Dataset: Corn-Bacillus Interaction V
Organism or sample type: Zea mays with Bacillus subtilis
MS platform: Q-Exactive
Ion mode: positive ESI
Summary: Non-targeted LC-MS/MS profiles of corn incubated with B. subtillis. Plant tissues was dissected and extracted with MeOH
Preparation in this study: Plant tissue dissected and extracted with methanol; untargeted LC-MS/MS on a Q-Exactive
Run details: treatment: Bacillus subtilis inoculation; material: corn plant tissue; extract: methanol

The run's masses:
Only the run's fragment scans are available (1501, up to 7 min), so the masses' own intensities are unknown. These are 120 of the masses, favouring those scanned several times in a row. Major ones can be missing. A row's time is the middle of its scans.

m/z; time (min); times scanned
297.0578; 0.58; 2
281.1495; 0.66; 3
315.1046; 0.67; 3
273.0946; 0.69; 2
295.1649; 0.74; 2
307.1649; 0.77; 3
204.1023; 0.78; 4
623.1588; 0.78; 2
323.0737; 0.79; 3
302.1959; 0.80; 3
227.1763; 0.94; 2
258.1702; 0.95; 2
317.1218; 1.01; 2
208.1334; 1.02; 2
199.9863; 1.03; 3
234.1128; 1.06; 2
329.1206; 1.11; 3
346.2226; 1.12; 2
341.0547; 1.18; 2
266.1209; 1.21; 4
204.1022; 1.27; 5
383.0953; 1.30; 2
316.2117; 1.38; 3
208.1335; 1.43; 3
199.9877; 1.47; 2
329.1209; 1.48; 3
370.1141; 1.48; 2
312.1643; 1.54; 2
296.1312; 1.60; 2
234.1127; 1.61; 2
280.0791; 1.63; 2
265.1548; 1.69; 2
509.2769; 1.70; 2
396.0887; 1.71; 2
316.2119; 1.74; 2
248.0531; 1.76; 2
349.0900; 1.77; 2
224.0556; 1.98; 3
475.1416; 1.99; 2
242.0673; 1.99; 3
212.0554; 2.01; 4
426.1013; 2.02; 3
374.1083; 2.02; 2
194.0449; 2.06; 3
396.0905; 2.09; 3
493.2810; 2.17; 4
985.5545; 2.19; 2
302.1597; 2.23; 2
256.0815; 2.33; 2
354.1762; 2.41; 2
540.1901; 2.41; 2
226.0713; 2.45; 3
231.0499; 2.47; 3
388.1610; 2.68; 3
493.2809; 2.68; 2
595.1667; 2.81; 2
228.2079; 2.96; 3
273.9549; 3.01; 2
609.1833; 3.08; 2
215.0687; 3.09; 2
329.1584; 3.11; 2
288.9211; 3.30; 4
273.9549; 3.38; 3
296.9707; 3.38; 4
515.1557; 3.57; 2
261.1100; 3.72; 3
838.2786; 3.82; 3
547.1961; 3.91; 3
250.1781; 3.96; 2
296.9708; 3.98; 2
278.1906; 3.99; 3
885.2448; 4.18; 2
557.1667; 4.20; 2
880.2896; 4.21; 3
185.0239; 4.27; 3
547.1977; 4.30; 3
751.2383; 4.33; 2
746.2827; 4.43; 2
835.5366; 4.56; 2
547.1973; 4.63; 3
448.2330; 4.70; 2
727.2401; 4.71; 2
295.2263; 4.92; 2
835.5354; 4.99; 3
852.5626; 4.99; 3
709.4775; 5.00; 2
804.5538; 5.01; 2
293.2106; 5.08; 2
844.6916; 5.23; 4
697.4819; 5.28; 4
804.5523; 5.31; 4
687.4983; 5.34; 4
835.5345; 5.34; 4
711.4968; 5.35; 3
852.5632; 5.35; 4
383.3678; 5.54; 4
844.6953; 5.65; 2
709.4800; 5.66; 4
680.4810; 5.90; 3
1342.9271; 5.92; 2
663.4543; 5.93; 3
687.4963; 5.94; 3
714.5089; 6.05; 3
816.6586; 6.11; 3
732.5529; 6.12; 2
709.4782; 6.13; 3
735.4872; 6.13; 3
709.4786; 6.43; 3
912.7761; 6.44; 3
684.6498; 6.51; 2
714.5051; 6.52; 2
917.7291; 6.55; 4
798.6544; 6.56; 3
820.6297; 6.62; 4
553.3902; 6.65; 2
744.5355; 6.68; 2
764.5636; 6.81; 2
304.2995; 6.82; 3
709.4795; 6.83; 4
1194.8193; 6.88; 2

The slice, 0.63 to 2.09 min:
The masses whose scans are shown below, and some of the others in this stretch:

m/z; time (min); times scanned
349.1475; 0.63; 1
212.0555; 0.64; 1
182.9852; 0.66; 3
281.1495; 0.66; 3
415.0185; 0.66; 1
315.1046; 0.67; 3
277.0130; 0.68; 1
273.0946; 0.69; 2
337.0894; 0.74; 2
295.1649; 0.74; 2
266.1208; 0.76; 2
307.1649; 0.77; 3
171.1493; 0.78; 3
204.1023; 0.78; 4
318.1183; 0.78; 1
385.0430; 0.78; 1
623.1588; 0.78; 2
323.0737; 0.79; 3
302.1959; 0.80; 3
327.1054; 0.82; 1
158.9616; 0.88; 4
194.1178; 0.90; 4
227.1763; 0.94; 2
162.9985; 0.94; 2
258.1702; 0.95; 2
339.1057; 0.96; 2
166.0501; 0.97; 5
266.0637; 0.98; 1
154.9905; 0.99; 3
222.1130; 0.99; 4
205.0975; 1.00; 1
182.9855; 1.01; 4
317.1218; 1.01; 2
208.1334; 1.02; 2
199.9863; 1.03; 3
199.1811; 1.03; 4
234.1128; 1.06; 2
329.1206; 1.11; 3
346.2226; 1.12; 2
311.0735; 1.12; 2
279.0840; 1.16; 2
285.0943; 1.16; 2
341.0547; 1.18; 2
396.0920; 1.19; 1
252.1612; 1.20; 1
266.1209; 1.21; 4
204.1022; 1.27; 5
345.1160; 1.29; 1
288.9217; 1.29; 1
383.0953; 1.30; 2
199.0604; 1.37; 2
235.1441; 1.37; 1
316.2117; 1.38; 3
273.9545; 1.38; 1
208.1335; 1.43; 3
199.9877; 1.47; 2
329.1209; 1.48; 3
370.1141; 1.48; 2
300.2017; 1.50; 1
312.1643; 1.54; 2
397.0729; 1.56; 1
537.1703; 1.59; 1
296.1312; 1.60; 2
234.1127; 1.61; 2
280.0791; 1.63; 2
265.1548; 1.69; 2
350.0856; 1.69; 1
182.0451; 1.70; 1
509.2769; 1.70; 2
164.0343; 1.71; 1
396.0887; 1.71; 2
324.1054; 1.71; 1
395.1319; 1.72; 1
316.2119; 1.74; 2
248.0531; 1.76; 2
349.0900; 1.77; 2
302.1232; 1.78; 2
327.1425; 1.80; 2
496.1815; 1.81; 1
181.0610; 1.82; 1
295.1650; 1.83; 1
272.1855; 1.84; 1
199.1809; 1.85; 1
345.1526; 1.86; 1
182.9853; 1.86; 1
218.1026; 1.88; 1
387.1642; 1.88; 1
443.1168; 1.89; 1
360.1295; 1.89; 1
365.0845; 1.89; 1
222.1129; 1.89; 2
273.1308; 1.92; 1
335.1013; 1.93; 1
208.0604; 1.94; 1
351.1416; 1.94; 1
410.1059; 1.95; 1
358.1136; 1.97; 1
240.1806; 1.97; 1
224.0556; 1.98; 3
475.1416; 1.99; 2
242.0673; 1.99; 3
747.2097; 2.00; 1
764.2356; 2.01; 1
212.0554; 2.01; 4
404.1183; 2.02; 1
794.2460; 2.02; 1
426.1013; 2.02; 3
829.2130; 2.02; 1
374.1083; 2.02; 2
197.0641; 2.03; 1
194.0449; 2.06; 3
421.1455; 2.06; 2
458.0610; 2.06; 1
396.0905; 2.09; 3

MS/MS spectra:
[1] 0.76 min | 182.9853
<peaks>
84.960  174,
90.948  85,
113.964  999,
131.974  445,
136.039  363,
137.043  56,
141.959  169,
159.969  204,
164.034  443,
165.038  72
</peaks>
Reads as inorganic or metal-containing ion.

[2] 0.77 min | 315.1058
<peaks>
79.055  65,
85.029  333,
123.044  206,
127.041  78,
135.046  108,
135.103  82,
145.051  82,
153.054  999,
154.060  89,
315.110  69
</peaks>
By mass alone: 85.029 C4H5O2+, 79.055 C6H7+.

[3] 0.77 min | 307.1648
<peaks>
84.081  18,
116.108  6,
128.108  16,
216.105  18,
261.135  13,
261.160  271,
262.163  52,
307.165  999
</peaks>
Best ion formula, uncertain: C16H23N2O4+. This scan alone may not settle the call.
Annotated peaks: m/z 84.081 C5H10N+ | m/z 261.160 C15H21N2O2+ (CH2O2 lost) | m/z 307.165 C16H23N2O4+ precursor

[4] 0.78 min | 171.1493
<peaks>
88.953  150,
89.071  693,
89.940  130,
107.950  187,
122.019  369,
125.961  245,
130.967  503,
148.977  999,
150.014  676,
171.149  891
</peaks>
Best ion formula, uncertain: C9H19N2O+. This scan alone may not settle the call. Much of the strong signal is not assigned to this ion.

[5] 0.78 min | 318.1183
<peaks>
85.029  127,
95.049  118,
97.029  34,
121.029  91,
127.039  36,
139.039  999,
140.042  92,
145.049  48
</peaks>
Tentatively Benzoic acid + 1O, O-Hex, O=C(O)c1ccc(OC2OC(CO)C(O)C(O)C2O)cc1 or a related isomer (C13H16O8, [M+NH4]+). Class: Organooxygen compounds.
Ranked candidates for C13H16O8 [M+NH4]+: Benzoic acid + 1O, O-Hex, O=C(O)c1ccc(OC2OC(CO)C(O)C(O)C2O)cc1 (0.14) | glucosyl salicylate, O=C(OC1OC(CO)C(O)C(O)C1O)c1ccccc1O (0.04) | 1-(4-Hydroxybenzoyl)glucose, O=C(OC1OC(CO)C(O)C(O)C1O)c1ccc(O)cc1 (0.04) | none of these (0.78)
Annotated peaks: m/z 85.029 C4H5O2+ | m/z 95.049 C6H7O+ | m/z 121.029 C7H5O2+ | m/z 139.039 C7H7O3+ | m/z 145.049 C6H9O4+

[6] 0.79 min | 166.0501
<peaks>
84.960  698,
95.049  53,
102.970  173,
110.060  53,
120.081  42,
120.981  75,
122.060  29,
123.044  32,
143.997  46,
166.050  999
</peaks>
Reads as calcium adduct ion (CaC2H12N3O3+).

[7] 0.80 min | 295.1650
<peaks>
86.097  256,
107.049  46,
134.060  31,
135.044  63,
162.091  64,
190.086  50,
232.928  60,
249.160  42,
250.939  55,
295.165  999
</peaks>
Best ion formula, uncertain: C15H23N2O4+. Class: Carboxylic acids and derivatives.
Ranked candidates for C15H22N2O4 [M+H]+: H-Leu-Tyr-OH, CC(C)CC(N)C(=O)NC(Cc1ccc(O)cc1)C(=O)O (0.15) | Ile-Tyr, CCC(C)C(N)C(=O)NC(Cc1ccc(O)cc1)C(=O)O (0.05) | none of these (0.80)
Annotated peaks: m/z 86.097 C5H12N+ | m/z 107.049 C7H7O+ | m/z 134.060 C8H8NO+ | m/z 135.044 C8H7O2+ | m/z 162.091 C10H12NO+ | m/z 190.086 C11H12NO2+ | m/z 249.160 C14H21N2O2+ (CH2O2 lost) | m/z 295.165 C15H23N2O4+ precursor

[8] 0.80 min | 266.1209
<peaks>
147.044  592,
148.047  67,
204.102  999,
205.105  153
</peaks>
Likely formula C14H20NO2S ([M]+, ion C14H20NO2S+).
Ranked candidates for C14H20NO2S [M]+: C[S+](C)CCCNC(=O)C=Cc1ccc(O)cc1 (in silico) (0.24) | none of these (0.76)
Annotated peaks: m/z 147.044 C9H7O2+ | m/z 204.102 C12H14NO2+ (C2H6S lost)

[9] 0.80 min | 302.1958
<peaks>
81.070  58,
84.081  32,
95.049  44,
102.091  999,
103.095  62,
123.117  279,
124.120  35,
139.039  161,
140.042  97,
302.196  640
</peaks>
[M+H]+ of C15H27NO5; best candidate, uncertain: CC1(C)CC(OC(=O)CCC(=O)O)CC(C)(C)N1CCO.
Ranked candidates for C15H27NO5 [M+H]+: CC1(C)CC(OC(=O)CCC(=O)O)CC(C)(C)N1CCO (0.64) | CC1(C)CC(O)CC(C)(C)N1CCOC(=O)CCC(=O)O (0.05) | CCON1C(C)(C)CC(OC(=O)CCC(=O)O)CC1(C)C (0.04) | CC(O)N1C(C)(C)CC(OC(=O)CCC(=O)O)CC1(C)C (0.03) | none of these (0.24)
Annotated peaks: m/z 81.070 C6H9+ | m/z 95.049 C6H7O+ | m/z 102.091 C5H12NO+ | m/z 123.117 C9H15+ | m/z 139.039 C7H7O3+ | m/z 302.196 C15H28NO5+ precursor

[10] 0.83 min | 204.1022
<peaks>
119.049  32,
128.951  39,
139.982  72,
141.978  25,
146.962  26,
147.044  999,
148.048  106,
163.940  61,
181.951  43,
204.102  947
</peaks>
Best ion formula, uncertain: C12H14NO2+.
Annotated peaks: m/z 147.044 C9H7O2+ (C3H7N lost) | m/z 204.102 C12H14NO2+ precursor

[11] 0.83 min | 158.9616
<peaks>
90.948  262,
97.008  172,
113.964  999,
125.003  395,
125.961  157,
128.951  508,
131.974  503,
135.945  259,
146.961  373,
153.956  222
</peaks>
Reads as salt cluster ion.

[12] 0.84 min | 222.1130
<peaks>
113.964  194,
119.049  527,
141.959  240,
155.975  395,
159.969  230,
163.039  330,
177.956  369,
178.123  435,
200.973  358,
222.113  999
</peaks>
Composition C12H16NO3+; not identified further.

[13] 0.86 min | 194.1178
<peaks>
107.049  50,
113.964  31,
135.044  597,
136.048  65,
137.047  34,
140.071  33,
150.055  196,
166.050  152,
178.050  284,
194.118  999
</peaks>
Likely formula C11H15NO2 ([M+H]+, ion C11H16NO2+).
Annotated peaks: m/z 107.049 C7H7O+ (C4H9NO lost) | m/z 135.044 C8H7O2+ (C3H9N lost) | m/z 140.071 C7H10NO2+ (C4H6 lost) | m/z 150.055 C8H8NO2+ (C3H8 lost) | m/z 194.118 C11H16NO2+ precursor

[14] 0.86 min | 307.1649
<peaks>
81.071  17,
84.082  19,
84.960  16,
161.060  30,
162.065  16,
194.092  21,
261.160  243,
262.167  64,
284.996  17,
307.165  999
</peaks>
Best ion formula, uncertain: C16H23N2O4+. This scan alone may not settle the call.
Annotated peaks: m/z 81.071 C6H9+ | m/z 84.082 C5H10N+ | m/z 161.060 C10H9O2+ | m/z 261.160 C15H21N2O2+ (CH2O2 lost) | m/z 262.167 C15H22N2O2+• | m/z 307.165 C16H23N2O4+ precursor

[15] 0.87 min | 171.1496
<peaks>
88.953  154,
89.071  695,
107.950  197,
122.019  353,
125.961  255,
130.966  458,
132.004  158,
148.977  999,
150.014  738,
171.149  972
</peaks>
Best ion formula, uncertain: C9H19N2O+. This scan alone may not settle the call. Much of the strong signal is not assigned to this ion.

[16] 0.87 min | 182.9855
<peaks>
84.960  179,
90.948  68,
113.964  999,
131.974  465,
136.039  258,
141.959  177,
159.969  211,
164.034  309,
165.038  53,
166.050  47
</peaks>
Reads as inorganic or metal-containing ion.

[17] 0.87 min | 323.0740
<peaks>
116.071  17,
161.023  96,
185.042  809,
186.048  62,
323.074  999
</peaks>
Elutes with scan 5, and the two masses fit one molecule, C13H16O8, as [M+NH4]+ there and [M+Na]+ here. The ion is then C13H16NaO8+.
Annotated peaks: m/z 161.023 C9H5O3+ | m/z 185.042 C6H10NaO5+ | m/z 323.074 C13H16NaO8+ precursor

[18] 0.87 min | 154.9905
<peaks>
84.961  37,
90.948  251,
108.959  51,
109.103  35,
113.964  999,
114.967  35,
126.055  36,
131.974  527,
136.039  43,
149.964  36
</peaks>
Reads as inorganic or metal-containing ion.

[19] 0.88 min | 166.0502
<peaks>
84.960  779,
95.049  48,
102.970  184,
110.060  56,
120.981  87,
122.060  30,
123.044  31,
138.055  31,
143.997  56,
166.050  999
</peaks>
Reads as calcium adduct ion (CaC2H12N3O3+).

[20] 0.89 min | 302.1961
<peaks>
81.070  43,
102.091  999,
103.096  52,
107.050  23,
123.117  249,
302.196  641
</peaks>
[M+H]+ of C15H27NO5; best candidate, uncertain: CC1(C)CC(OC(=O)CCC(=O)O)CC(C)(C)N1CCO.
Ranked candidates for C15H27NO5 [M+H]+: CC1(C)CC(OC(=O)CCC(=O)O)CC(C)(C)N1CCO (0.66) | CC1(C)CC(O)CC(C)(C)N1CCOC(=O)CCC(=O)O (0.05) | CCON1C(C)(C)CC(OC(=O)CCC(=O)O)CC1(C)C (0.04) | CC(O)N1C(C)(C)CC(OC(=O)CCC(=O)O)CC1(C)C (0.03) | none of these (0.22)
Annotated peaks: m/z 81.070 C6H9+ | m/z 102.091 C5H12NO+ | m/z 123.117 C9H15+ | m/z 302.196 C15H28NO5+ precursor

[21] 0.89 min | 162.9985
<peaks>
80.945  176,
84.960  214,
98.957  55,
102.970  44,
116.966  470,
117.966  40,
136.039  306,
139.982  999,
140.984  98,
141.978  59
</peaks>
Reads as inorganic or metal-containing ion.

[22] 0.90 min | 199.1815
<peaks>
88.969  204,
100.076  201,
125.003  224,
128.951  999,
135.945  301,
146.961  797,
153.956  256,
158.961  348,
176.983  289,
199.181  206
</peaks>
Best ion formula, uncertain: C11H23N2O+. This spectrum alone may not be enough to confirm it. Much of the strong signal is not assigned to this ion.

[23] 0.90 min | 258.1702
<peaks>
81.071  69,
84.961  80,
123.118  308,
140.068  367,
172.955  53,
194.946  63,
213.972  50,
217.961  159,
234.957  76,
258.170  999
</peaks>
Composition C13H24NO4+; not identified further. This scan alone may not settle the call.

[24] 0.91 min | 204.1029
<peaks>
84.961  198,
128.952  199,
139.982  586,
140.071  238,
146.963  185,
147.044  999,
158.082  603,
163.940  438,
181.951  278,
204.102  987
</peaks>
Likely formula C12H13NO2 ([M+H]+, ion C12H14NO2+). Much of the strong signal is not assigned to this ion.

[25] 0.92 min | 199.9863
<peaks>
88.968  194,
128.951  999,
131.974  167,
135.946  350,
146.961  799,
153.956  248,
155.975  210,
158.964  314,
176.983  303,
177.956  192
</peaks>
Reads as inorganic or metal-containing ion.

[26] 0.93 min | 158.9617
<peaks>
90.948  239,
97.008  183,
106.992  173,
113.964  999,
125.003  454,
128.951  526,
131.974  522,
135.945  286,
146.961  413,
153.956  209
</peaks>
Reads as salt cluster ion.

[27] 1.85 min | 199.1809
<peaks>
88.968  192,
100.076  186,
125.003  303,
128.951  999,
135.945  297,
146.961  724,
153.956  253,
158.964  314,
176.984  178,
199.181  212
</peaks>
Best ion formula, uncertain: C11H23N2O+. This spectrum alone may not be enough to confirm it. Much of the strong signal is not assigned to this ion.

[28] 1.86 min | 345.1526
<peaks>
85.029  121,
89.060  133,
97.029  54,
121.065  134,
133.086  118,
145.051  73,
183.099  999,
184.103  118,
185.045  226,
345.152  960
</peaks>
Likely formula C14H26O8 ([M+Na]+, ion C14H26NaO8+).
Annotated peaks: m/z 85.029 C4H5O2+ | m/z 89.060 C4H9O2+ | m/z 97.029 C5H5O2+ | m/z 121.065 C8H9O+ | m/z 133.086 C6H13O3+ | m/z 183.099 C8H16NaO3+ | m/z 185.045 C8H9O5+ | m/z 345.152 C14H26NaO8+ precursor

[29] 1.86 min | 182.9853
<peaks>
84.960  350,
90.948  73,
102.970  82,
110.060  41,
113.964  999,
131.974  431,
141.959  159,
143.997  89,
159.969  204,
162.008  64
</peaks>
Reads as inorganic or metal-containing ion.

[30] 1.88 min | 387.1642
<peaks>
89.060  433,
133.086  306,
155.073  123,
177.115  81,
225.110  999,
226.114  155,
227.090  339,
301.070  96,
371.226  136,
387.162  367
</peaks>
Best ion formula, uncertain: C16H28NaO9+. This scan alone may not settle the call.
Annotated peaks: m/z 89.060 C4H9O2+ | m/z 133.086 C6H13O3+ | m/z 225.110 C10H18NaO4+ | m/z 227.090 C9H16NaO5+ | m/z 387.162 C16H28NaO9+ precursor

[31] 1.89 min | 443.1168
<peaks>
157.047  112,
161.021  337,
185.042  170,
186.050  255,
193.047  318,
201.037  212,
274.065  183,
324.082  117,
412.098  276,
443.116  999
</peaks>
Likely formula C17H24O12 ([M+Na]+, ion C17H24NaO12+).
Annotated peaks: m/z 157.047 C5H10NaO4+ | m/z 161.021 C7H6NaO3+ | m/z 185.042 C6H10NaO5+ | m/z 193.047 C8H10NaO4+ | m/z 201.037 C6H10NaO6+ | m/z 324.082 C13H17NaO8+• | m/z 412.098 C16H21NaO11+• | m/z 443.116 C17H24NaO12+ precursor

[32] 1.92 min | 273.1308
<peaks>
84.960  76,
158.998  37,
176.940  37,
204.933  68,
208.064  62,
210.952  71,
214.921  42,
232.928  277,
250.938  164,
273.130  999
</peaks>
Reads as inorganic or metal-containing ion.

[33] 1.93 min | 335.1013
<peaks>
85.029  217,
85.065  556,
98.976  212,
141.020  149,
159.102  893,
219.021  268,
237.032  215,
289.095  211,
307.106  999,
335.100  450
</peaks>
Precursor loses CO to 307.106, CH2O2 to 289.095. By mass alone: 85.065 C5H9O+, 85.029 C4H5O2+.

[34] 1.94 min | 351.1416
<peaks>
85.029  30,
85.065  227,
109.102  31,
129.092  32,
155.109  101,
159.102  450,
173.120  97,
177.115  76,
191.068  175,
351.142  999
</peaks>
Best ion formula, uncertain: C16H24NaO7+.
Annotated peaks: m/z 85.029 C4H5O2+ | m/z 85.065 C5H9O+ | m/z 109.102 C8H13+ | m/z 129.092 C7H13O2+ | m/z 159.102 C8H15O3+ | m/z 191.068 C9H12NaO3+ | m/z 351.142 C16H24NaO7+ precursor

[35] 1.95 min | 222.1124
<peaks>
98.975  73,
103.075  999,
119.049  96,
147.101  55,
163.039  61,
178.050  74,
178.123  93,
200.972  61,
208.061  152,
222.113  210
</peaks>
Best ion formula, uncertain: C12H16NO3+.
Annotated peaks: m/z 103.075 C5H11O2+ | m/z 119.049 C8H7O+ | m/z 163.039 C9H7O3+ (C3H9N lost) | m/z 178.050 C9H8NO3+ (C3H8 lost) | m/z 178.123 C11H16NO+ (CO2 lost) | m/z 222.113 C12H16NO3+ precursor

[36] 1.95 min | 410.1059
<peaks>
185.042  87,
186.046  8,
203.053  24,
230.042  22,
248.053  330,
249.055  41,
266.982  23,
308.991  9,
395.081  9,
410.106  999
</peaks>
Tentatively COc1ccc2c(c1OC)OC(OC1OC(CO)C(O)C(O)C1O)C(=O)N2 or a related isomer (C16H21NO10, [M+Na]+).
Ranked candidates for C16H21NO10 [M+Na]+: COc1ccc2c(c1OC)OC(OC1OC(CO)C(O)C(O)C1O)C(=O)N2 (0.42) | CON1C(=O)C(OC2OC(CO)C(O)C(O)C2O)Oc2cc(CO)ccc21 (0.03) | none of these (0.55)
Annotated peaks: m/z 185.042 C6H10NaO5+ | m/z 203.053 C6H12NaO6+ | m/z 230.042 C10H9NNaO4+ | m/z 248.053 C10H11NNaO5+ | m/z 410.106 C16H21NNaO10+ precursor

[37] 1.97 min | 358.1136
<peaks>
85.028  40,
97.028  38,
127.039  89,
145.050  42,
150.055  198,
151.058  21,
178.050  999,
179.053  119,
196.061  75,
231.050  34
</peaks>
Likely HMBOA + O-Hex, COc1ccc2c(c1)OC(OC1OC(CO)C(O)C(O)C1O)C(=O)N2 or a close isomer (C15H19NO9, [M+H]+).
Annotated peaks: m/z 127.039 C6H7O3+ | m/z 145.050 C6H9O4+ | m/z 150.055 C8H8NO2+ | m/z 178.050 C9H8NO3+ | m/z 196.061 C9H10NO4+

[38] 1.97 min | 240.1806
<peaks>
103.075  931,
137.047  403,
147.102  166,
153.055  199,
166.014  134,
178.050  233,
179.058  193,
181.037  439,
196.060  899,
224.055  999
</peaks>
Composition C10H26NO5+; not identified further. Much of the strong signal is not assigned to this ion.

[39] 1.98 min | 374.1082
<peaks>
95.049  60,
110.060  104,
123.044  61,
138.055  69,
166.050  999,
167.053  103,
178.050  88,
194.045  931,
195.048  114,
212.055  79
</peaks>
Formula C15H19NO10, ion [M+H]+. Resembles DIMBOA + O-Hex (COc1ccc2c(c1)OC(OC1OC(CO)C(O)C(O)C1O)C(=O)N2O) but not peak for peak; possibly an isomer.
Annotated peaks: m/z 95.049 C6H7O+ | m/z 110.060 C6H8NO+ | m/z 138.055 C7H8NO2+ | m/z 166.050 C8H8NO3+ | m/z 178.050 C9H8NO3+ | m/z 194.045 C9H8NO4+ | m/z 212.055 C9H10NO5+

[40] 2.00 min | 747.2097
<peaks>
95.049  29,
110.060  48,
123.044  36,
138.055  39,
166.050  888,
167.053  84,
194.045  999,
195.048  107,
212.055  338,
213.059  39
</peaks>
Appears at about the same time as scan 39, and the two masses fit one molecule, C15H19NO10, as [M+H]+ there and [2M+H]+ here. The ion is then C30H39N2O20+.
Annotated peaks: m/z 110.060 C6H8NO+ | m/z 166.050 C8H8NO3+ | m/z 194.045 C9H8NO4+ | m/z 212.055 C9H10NO5+

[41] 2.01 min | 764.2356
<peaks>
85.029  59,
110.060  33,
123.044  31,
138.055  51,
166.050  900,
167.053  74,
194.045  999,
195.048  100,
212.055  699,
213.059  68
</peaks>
Elutes with scan 39, and the two masses fit one molecule, C15H19NO10, as [M+H]+ there and [2M+NH4]+ here. The ion is then C30H42N3O20+.
Annotated peaks: m/z 85.029 C4H5O2+ | m/z 138.055 C7H8NO2+ | m/z 166.050 C8H8NO3+ | m/z 194.045 C9H8NO4+ | m/z 212.055 C9H10NO5+

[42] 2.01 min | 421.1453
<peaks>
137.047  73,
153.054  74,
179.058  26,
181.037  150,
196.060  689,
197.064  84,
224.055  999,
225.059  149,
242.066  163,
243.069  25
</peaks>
Likely COc1ccc2c(c1OC)OC(OC1OC(CO)C(O)C(O)C1O)C(=O)N2O or a close isomer (C16H21NO11, [M+NH4]+). Class: Organooxygen compounds.
Annotated peaks: m/z 153.054 C8H9O3+ | m/z 181.037 C8H7NO4+• | m/z 196.060 C9H10NO4+ | m/z 224.055 C10H10NO5+ | m/z 242.066 C10H12NO6+

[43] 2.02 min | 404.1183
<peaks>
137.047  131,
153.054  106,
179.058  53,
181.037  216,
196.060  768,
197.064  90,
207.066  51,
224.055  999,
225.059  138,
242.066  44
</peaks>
Comes out with scan 42, and the two masses fit one molecule, C16H21NO11, as [M+NH4]+ there and [M+H]+ here. Tentatively COc1ccc2c(c1OC)OC(OC1OC(CO)C(O)C(O)C1O)C(=O)N2O or a related isomer (C16H21NO11, [M+H]+). Class: Organooxygen compounds.
Annotated peaks: m/z 137.047 C7H7NO2+• | m/z 153.054 C8H9O3+ | m/z 181.037 C8H7NO4+• | m/z 196.060 C9H10NO4+ | m/z 207.066 C11H11O4+ | m/z 224.055 C10H10NO5+ | m/z 242.066 C10H12NO6+

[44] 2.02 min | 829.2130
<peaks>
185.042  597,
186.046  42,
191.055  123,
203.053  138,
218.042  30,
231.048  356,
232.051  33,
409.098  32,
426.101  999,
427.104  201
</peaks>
Elutes with scan 42, and the two masses fit one molecule, C16H21NO11, as [M+NH4]+ there and [2M+Na]+ here. That would make the ion C32H42N2NaO22+.
Annotated peaks: m/z 185.042 C6H10NaO5+ | m/z 191.055 C7H11O6+ | m/z 203.053 C6H12NaO6+ | m/z 231.048 C7H12NaO7+ | m/z 426.101 C16H21NNaO11+

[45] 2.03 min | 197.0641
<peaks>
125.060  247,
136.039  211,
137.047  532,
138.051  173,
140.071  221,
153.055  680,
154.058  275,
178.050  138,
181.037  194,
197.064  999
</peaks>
Likely formula C9H9NO4 ([M+H]+, ion C9H10NO4+). The selected precursor is its M+1 isotope peak.

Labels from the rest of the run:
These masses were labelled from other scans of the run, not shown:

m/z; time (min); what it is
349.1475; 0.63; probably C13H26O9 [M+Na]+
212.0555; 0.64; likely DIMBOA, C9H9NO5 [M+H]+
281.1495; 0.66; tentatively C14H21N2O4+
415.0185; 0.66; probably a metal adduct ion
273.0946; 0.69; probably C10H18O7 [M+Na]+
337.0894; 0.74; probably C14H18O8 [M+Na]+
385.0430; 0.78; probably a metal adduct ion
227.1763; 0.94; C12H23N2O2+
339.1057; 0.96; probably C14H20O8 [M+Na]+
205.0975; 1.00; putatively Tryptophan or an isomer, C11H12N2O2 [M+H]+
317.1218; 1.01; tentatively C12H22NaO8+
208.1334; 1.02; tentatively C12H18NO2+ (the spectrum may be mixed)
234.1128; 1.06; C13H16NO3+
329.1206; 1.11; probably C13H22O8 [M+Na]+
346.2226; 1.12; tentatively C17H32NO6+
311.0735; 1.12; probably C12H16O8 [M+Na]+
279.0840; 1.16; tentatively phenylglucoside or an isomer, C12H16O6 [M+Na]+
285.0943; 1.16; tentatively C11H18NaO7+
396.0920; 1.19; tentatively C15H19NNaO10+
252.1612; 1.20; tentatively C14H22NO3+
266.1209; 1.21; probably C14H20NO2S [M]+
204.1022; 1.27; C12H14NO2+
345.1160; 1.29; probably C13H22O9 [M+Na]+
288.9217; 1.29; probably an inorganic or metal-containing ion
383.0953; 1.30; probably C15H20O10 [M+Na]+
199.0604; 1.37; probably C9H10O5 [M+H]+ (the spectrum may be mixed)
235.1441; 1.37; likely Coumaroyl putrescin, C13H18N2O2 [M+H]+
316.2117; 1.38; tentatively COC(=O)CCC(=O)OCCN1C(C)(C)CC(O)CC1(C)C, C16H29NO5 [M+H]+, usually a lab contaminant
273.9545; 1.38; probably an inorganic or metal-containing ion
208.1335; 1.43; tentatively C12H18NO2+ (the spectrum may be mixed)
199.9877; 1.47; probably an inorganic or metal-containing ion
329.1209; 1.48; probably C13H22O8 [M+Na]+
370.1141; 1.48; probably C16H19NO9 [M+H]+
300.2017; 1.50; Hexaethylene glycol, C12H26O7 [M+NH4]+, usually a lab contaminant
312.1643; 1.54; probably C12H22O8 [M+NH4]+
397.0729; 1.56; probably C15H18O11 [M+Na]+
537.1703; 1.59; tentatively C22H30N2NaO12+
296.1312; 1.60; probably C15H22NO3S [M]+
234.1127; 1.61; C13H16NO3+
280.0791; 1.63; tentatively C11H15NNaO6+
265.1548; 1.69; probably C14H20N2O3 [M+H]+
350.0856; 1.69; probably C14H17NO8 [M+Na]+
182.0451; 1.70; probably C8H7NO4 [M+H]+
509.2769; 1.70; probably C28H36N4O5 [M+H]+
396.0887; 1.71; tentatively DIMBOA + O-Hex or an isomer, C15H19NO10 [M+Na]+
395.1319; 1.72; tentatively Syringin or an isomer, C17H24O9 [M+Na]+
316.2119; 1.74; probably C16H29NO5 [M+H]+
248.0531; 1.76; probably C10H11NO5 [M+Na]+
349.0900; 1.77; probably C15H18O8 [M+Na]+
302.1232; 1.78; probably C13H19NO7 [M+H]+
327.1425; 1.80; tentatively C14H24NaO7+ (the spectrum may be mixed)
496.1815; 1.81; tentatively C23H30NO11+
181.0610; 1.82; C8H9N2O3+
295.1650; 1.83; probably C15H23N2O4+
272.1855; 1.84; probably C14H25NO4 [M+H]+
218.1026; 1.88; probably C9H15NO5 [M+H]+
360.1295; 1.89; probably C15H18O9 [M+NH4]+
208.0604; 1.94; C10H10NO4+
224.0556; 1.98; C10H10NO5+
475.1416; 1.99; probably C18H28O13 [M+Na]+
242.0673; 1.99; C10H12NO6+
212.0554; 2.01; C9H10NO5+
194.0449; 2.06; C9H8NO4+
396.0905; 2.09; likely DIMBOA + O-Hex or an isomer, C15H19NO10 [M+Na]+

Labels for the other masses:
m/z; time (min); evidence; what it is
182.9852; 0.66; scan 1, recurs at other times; probably an inorganic or metal-containing ion (perhaps background, or a peak's tail)
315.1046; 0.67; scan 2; unlabelled
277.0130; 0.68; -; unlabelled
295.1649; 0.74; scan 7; tentatively C15H23N2O4+
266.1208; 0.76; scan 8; probably C14H20NO2S [M]+
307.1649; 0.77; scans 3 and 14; tentatively C16H23N2O4+
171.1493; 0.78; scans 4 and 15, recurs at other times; tentatively C9H19N2O+ (the spectrum may be mixed) (perhaps background, or a peak's tail)
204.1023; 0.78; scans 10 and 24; probably C12H13NO2 [M+H]+ (the spectrum may be mixed)
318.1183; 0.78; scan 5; tentatively Benzoic acid + 1O, O-Hex or an isomer, C13H16O8 [M+NH4]+
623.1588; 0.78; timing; probably [2M+Na]+ of the molecule that gives 318.1183 (tentatively Benzoic acid + 1O, O-Hex or an isomer)
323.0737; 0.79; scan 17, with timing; probably [M+Na]+ of the molecule that gives 318.1183 (tentatively Benzoic acid + 1O, O-Hex or an isomer)
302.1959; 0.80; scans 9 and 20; tentatively CC1(C)CC(OC(=O)CCC(=O)O)CC(C)(C)N1CCO, C15H27NO5 [M+H]+, usually a lab contaminant
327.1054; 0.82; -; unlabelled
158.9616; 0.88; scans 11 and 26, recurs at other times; probably a salt cluster ion (perhaps background, or a peak's tail)
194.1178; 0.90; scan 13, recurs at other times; probably C11H15NO2 [M+H]+ (perhaps background, or a peak's tail)
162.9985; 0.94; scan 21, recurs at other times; probably an inorganic or metal-containing ion (perhaps background, or a peak's tail)
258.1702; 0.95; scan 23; probably C13H24NO4+
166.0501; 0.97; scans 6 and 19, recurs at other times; probably a calcium adduct ion (perhaps background, or a peak's tail)
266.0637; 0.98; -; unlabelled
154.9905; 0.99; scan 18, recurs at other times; probably an inorganic or metal-containing ion (perhaps background, or a peak's tail)
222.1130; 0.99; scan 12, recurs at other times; probably C12H16NO3+ (perhaps background, or a peak's tail)
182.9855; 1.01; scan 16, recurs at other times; probably an inorganic or metal-containing ion (perhaps background, or a peak's tail)
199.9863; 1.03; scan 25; probably an inorganic or metal-containing ion
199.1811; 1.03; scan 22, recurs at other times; tentatively C11H23N2O+ (the spectrum may be mixed) (perhaps background, or a peak's tail)
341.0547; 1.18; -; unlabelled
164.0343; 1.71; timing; probably [M+H-H2O]+ of the molecule that gives 182.0451 (C8H7NO4)
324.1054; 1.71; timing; probably [M+Na]+ of the molecule that gives 302.1232 (C13H19NO7)
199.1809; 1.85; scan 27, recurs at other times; tentatively C11H23N2O+ (the spectrum may be mixed) (perhaps background, or a peak's tail)
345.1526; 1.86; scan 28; probably C14H26O8 [M+Na]+
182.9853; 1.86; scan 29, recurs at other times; probably an inorganic or metal-containing ion (perhaps background, or a peak's tail)
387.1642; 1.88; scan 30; tentatively C16H28NaO9+
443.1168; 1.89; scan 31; probably C17H24O12 [M+Na]+
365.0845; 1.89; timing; probably [M+Na]+ of the molecule that gives 360.1295 (C15H18O9)
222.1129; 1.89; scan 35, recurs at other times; tentatively C12H16NO3+ (perhaps background, or a peak's tail)
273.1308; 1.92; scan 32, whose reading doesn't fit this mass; unlabelled
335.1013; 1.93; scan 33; unlabelled
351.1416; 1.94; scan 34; tentatively C16H24NaO7+
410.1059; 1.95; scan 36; tentatively COc1ccc2c(c1OC)OC(OC1OC(CO)C(O)C(O)C1O)C(=O)N2 or an isomer, C16H21NO10 [M+Na]+
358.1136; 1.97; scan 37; likely HMBOA + O-Hex or an isomer, C15H19NO9 [M+H]+
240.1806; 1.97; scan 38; probably C10H26NO5+ (the spectrum may be mixed)
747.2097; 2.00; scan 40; tentatively C30H39N2O20+
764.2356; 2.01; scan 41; tentatively C30H42N3O20+
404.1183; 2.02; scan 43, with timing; probably [M+H]+ of the molecule that gives 421.1455 (C16H21NO11)
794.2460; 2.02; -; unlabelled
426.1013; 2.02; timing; probably [M+Na]+ of the molecule that gives 421.1455 (C16H21NO11)
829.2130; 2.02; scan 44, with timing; probably [2M+Na]+ of the molecule that gives 421.1455 (C16H21NO11)
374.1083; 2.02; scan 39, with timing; probably [M+H]+ of the molecule that gives 396.0905 (likely DIMBOA + O-Hex or an isomer)
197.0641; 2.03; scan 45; perhaps an isotope peak of C9H10NO4+
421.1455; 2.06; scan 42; likely COc1ccc2c(c1OC)OC(OC1OC(CO)C(O)C(O)C1O)C(=O)N2O or an isomer, C16H21NO11 [M+NH4]+
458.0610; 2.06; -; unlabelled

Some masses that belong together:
- At 0.78 min, 3 masses probably come from one molecule, tentatively Benzoic acid + 1O, O-Hex or an isomer (C13H16O8): 318.1183 [M+NH4]+, 323.0737 [M+Na]+ and 623.1588 [2M+Na]+.
- At 1.70 min, 2 masses probably come from one molecule, C8H7NO4: 182.0451 [M+H]+ and 164.0343 [M+H-H2O]+.
- At 1.78 min, 2 masses probably come from one molecule, C13H19NO7: 302.1232 [M+H]+ and 324.1054 [M+Na]+.
- At 1.89 min, 2 masses probably come from one molecule, C15H18O9: 360.1295 [M+NH4]+ and 365.0845 [M+Na]+.
- At 2.06 min, 4 masses probably come from one molecule, likely COc1ccc2c(c1OC)OC(OC1OC(CO)C(O)C(O)C1O)C(=O)N2O or an isomer (C16H21NO11): 421.1455 [M+NH4]+, 404.1183 [M+H]+, 426.1013 [M+Na]+ and 829.2130 [2M+Na]+.
- At 2.09 min, 2 masses probably come from one molecule, likely DIMBOA + O-Hex or an isomer (C15H19NO10): 396.0905 [M+Na]+ and 374.1083 [M+H]+.